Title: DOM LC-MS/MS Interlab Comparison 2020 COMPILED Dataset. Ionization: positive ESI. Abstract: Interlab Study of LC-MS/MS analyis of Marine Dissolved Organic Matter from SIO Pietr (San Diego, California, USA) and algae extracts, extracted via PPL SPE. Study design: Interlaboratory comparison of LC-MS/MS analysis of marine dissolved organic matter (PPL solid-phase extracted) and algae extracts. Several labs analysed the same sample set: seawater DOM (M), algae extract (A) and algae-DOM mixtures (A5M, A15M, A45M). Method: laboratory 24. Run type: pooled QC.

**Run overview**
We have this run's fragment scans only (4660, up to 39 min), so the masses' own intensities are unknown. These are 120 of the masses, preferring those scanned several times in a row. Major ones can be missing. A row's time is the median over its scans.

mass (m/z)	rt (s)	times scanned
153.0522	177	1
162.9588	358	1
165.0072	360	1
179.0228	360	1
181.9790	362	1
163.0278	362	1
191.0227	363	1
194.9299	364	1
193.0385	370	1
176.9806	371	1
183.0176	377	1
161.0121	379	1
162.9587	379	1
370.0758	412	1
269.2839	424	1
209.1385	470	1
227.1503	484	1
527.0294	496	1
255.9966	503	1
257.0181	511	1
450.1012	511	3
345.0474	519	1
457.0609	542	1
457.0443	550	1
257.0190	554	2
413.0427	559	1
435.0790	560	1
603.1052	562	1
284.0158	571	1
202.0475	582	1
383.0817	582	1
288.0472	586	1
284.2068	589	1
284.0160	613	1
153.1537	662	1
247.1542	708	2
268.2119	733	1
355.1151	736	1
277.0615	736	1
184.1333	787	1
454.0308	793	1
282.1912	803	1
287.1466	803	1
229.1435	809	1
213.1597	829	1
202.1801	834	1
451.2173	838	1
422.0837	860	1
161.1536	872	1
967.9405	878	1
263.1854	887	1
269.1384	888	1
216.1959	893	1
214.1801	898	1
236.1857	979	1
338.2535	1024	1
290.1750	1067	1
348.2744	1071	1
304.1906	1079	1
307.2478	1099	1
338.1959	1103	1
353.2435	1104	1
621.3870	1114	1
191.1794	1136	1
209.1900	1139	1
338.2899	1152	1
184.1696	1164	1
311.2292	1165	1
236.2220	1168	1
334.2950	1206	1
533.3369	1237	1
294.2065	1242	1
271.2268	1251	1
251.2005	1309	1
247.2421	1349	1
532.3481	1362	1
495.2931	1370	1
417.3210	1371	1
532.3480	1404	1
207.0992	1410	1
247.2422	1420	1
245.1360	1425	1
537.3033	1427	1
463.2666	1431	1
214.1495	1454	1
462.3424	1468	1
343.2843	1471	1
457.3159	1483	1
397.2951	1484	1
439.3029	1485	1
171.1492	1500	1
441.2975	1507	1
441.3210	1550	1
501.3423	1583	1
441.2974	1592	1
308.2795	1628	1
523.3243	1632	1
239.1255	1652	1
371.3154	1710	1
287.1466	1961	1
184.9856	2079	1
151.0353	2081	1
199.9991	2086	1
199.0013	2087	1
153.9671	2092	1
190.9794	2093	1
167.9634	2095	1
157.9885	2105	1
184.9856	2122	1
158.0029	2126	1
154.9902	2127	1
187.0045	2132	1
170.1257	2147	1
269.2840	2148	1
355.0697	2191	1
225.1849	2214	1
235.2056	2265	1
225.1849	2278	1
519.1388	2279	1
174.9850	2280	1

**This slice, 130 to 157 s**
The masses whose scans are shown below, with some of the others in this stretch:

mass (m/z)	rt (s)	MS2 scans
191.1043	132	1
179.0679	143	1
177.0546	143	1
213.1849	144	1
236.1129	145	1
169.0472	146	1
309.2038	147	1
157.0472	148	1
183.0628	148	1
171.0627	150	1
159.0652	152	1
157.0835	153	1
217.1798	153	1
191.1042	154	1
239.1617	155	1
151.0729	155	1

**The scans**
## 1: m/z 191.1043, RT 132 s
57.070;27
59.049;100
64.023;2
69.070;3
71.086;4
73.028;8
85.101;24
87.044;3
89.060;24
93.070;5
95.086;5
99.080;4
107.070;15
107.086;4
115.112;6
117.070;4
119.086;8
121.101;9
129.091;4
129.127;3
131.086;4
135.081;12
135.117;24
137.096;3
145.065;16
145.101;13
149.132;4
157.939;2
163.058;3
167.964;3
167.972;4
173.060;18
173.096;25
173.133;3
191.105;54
Ion formula C10H16NaO2+; adduct and structure open. (p = 0.93).
Peaks:
  57.070: C4H9+
  59.049: C3H7O+
  71.086: C5H11+
  73.028: C3H5O2+
  85.101: C6H13+
  93.070: C7H9+ (C3H7NaO2 lost)
  95.086: C7H11+ (C3H5NaO2 lost)
  99.080: C6H11O+ (C4H5NaO lost)
  107.086: C8H11+ (C2H5NaO2 lost)
  115.112: C7H15O+ (C3HNaO lost)
  119.086: C9H11+
  121.101: C9H13+ (CH3NaO2 lost)
  131.086: C10H11+
  135.081: C9H11O+
  191.105: C10H16NaO2+ (precursor)

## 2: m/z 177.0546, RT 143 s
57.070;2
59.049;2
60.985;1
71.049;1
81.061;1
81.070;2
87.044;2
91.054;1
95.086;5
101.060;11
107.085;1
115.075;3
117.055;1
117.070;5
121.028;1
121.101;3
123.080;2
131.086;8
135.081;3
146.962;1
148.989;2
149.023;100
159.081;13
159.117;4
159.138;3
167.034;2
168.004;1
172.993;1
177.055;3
Tentatively Monoethyl phthalate, CCOC(=O)c1ccccc1C(=O)O or a related isomer (C10H10O4, [M+H-H2O]+). (p = 0.60).
Structure candidates for C10H10O4 [M+H-H2O]+, most likely first:
  Monoethyl phthalate, CCOC(=O)c1ccccc1C(=O)O, p=27%
  none of these, p=73%
Peaks:
  149.023: C8H5O3+ (C2H4 lost)
  177.055: C10H9O3+ (precursor)

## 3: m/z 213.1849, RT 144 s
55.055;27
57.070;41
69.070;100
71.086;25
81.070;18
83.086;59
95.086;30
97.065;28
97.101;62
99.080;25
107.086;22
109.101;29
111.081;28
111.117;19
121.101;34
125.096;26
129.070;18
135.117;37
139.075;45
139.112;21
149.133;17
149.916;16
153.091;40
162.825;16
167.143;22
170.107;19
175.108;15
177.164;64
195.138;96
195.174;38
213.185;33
C13H25O2+; most likely C13H24O2 as [M+H]+. No structure assigned. (p = 0.82).
Peaks:
  55.055: C4H7+
  57.070: C4H9+
  69.070: C5H9+
  71.086: C5H11+
  81.070: C6H9+
  83.086: C6H11+
  95.086: C7H11+
  97.065: C6H9O+
  97.101: C7H13+
  99.080: C6H11O+
  107.086: C8H11+
  109.101: C8H13+
  111.081: C7H11O+
  111.117: C8H15+
  125.096: C8H13O+ (C5H12O lost)
  135.117: C10H15+
  139.112: C9H15O+ (C4H10O lost)
  149.133: C11H17+
  167.143: C11H19O+ (C2H6O lost)
  177.164: C13H21+ (2 H2O lost)
  195.174: C13H23O+ (H2O lost)
  213.185: C13H25O2+ (precursor)

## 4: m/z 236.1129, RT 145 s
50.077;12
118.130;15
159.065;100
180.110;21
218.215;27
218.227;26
Tentatively triacetin, CC(=O)OCC(COC(C)=O)OC(C)=O (C9H14O6, [M+NH4]+).

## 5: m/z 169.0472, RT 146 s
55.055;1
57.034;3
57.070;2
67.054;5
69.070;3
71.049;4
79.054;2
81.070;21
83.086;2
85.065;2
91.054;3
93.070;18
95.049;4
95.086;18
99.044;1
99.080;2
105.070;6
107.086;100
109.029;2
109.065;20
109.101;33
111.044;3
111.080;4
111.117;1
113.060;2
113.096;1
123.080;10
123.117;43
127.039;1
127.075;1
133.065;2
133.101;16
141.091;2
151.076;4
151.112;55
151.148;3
Best ion formula, uncertain: C6H10NaO4+. A better scan would help confirm this. Much of the strong signal is not assigned to this ion.

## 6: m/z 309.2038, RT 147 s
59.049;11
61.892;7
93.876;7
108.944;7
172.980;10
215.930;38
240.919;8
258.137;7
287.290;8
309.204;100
Ion formula C16H30NaO4+; adduct and structure open. This ion alone may not settle the call.

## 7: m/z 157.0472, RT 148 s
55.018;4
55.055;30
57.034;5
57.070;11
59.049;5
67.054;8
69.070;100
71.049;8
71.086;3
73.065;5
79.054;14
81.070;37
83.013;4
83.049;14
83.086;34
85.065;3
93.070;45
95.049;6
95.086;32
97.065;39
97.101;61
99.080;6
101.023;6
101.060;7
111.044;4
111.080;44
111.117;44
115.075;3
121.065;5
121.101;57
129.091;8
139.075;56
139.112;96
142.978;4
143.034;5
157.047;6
Best ion formula, uncertain: C5H10NaO4+. Much of the strong signal is not assigned to this ion.

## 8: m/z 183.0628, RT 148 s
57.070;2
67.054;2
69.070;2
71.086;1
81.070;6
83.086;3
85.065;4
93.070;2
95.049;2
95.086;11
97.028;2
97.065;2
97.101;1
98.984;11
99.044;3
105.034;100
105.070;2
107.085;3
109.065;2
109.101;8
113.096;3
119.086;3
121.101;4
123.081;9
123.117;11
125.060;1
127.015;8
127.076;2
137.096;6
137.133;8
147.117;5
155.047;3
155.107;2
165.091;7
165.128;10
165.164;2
Best ion formula, uncertain: C7H12NaO4+. (p = 0.73).
Structure candidates for C7H12O4 [M+Na]+, most likely first:
  3,3-Dimethylglutaric acid, CC(C)(CC(=O)O)CC(=O)O, p=8%
  2,2-dimethylglutaric acid, CC(C)(CCC(=O)O)C(=O)O, p=6%
  none of these, p=86%
Peaks:
  81.070: C6H9+
  105.034: C7H5O+

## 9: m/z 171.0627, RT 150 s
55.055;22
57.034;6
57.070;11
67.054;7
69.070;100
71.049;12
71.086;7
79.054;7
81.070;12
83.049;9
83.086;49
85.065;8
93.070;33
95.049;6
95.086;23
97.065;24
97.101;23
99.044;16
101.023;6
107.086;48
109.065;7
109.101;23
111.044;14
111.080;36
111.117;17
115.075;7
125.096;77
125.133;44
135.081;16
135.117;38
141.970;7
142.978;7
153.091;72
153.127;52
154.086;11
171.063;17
C6H12NaO4+; most likely C6H12O4 as [M+Na]+. No structure assigned. Much of the strong signal is not assigned to this ion.

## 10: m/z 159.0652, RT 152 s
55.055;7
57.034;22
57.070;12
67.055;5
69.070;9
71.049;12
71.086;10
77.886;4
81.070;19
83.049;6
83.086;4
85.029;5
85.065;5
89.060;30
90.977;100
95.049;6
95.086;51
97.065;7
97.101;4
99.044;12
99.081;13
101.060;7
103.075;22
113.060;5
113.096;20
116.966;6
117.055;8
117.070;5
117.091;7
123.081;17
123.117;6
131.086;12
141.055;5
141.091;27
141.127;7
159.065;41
C7H11O4+; most likely C7H10O4 as [M+H]+. No structure assigned.

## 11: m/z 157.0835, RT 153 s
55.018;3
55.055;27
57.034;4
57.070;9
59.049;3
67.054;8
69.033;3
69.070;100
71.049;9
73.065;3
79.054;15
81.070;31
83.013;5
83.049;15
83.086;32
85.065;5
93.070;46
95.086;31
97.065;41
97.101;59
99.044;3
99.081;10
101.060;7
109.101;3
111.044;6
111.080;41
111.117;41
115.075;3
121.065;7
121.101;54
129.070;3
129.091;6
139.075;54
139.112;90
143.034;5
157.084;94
C6H14NaO3+; most likely C6H14O3 as [M+Na]+. No structure assigned.

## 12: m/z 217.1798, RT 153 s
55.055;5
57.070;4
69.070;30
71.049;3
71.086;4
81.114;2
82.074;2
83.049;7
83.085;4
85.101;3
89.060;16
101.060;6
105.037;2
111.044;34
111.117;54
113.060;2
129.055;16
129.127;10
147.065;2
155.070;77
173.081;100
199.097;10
C12H25O3+; most likely C12H24O3 as [M+H]+. No structure assigned.

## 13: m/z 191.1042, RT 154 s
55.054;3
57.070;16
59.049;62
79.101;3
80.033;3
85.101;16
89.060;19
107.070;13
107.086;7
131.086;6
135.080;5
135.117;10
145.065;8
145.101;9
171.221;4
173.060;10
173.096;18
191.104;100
Ion formula C10H16NaO2+; adduct and structure open. (p = 0.93).
Peaks:
  55.054: C4H7+
  57.070: C4H9+
  59.049: C3H7O+
  85.101: C6H13+
  107.086: C8H11+ (C2H5NaO2 lost)
  131.086: C10H11+
  135.080: C9H11O+
  191.104: C10H16NaO2+ (precursor)

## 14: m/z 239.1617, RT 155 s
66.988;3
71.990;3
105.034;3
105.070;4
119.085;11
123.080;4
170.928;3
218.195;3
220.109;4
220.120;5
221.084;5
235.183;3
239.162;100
Best ion formula, uncertain: C12H24NaO3+. This ion alone may not settle the call.

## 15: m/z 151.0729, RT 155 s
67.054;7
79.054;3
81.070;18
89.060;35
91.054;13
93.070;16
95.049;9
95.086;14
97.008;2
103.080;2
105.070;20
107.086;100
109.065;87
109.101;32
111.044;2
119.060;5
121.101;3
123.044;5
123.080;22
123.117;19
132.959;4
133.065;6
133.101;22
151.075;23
C9H11O2+; most likely C9H10O2 as [M+H]+. No structure assigned. (p = 0.78).
Peaks:
  67.054: C5H7+ (C4H4O2 lost)
  81.070: C6H9+ (C3H2O2 lost)
  91.054: C7H7+ (C2H4O2 lost)
  93.070: C7H9+ (C2H2O2 lost)
  95.049: C6H7O+ (C3H4O lost)
  95.086: C7H11+ (C2O2 lost)
  105.070: C8H9+ (CH2O2 lost)
  107.086: C8H11+ (CO2 lost)
  109.065: C7H9O+ (C2H2O lost)
  123.044: C7H7O2+ (C2H4 lost)
  123.080: C8H11O+ (CO lost)
  133.065: C9H9O+ (H2O lost)
  151.075: C9H11O2+ (precursor)

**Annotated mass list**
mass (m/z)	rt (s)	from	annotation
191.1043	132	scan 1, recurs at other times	C10H16NaO2+ (perhaps background, or a peak's tail)
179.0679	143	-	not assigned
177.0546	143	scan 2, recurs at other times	tentatively Monoethyl phthalate or an isomer, C10H10O4 [M+H-H2O]+, usually a lab contaminant (perhaps background, or a peak's tail)
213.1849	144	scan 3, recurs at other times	probably C13H24O2 [M+H]+ (perhaps background, or a peak's tail)
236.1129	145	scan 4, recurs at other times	tentatively triacetin, C9H14O6 [M+NH4]+ (perhaps background, or a peak's tail)
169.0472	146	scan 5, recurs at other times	tentatively C6H10NaO4+ (the spectrum may be mixed) (perhaps background, or a peak's tail)
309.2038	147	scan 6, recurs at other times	probably C16H30NaO4+ (perhaps background, or a peak's tail)
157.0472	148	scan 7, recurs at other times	tentatively C5H10NaO4+ (the spectrum may be mixed) (perhaps background, or a peak's tail)
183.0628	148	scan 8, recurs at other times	tentatively C7H12NaO4+ (perhaps background, or a peak's tail)
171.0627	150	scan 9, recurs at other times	probably C6H12O4 [M+Na]+ (the spectrum may be mixed) (perhaps background, or a peak's tail)
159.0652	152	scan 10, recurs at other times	probably C7H10O4 [M+H]+ (perhaps background, or a peak's tail)
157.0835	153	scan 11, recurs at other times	probably C6H14O3 [M+Na]+ (perhaps background, or a peak's tail)
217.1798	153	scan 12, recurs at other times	probably C12H24O3 [M+H]+ (perhaps background, or a peak's tail)
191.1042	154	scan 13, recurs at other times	C10H16NaO2+ (perhaps background, or a peak's tail)
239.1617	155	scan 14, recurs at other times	tentatively C12H24NaO3+ (perhaps background, or a peak's tail)
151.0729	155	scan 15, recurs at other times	probably C9H10O2 [M+H]+ (perhaps background, or a peak's tail)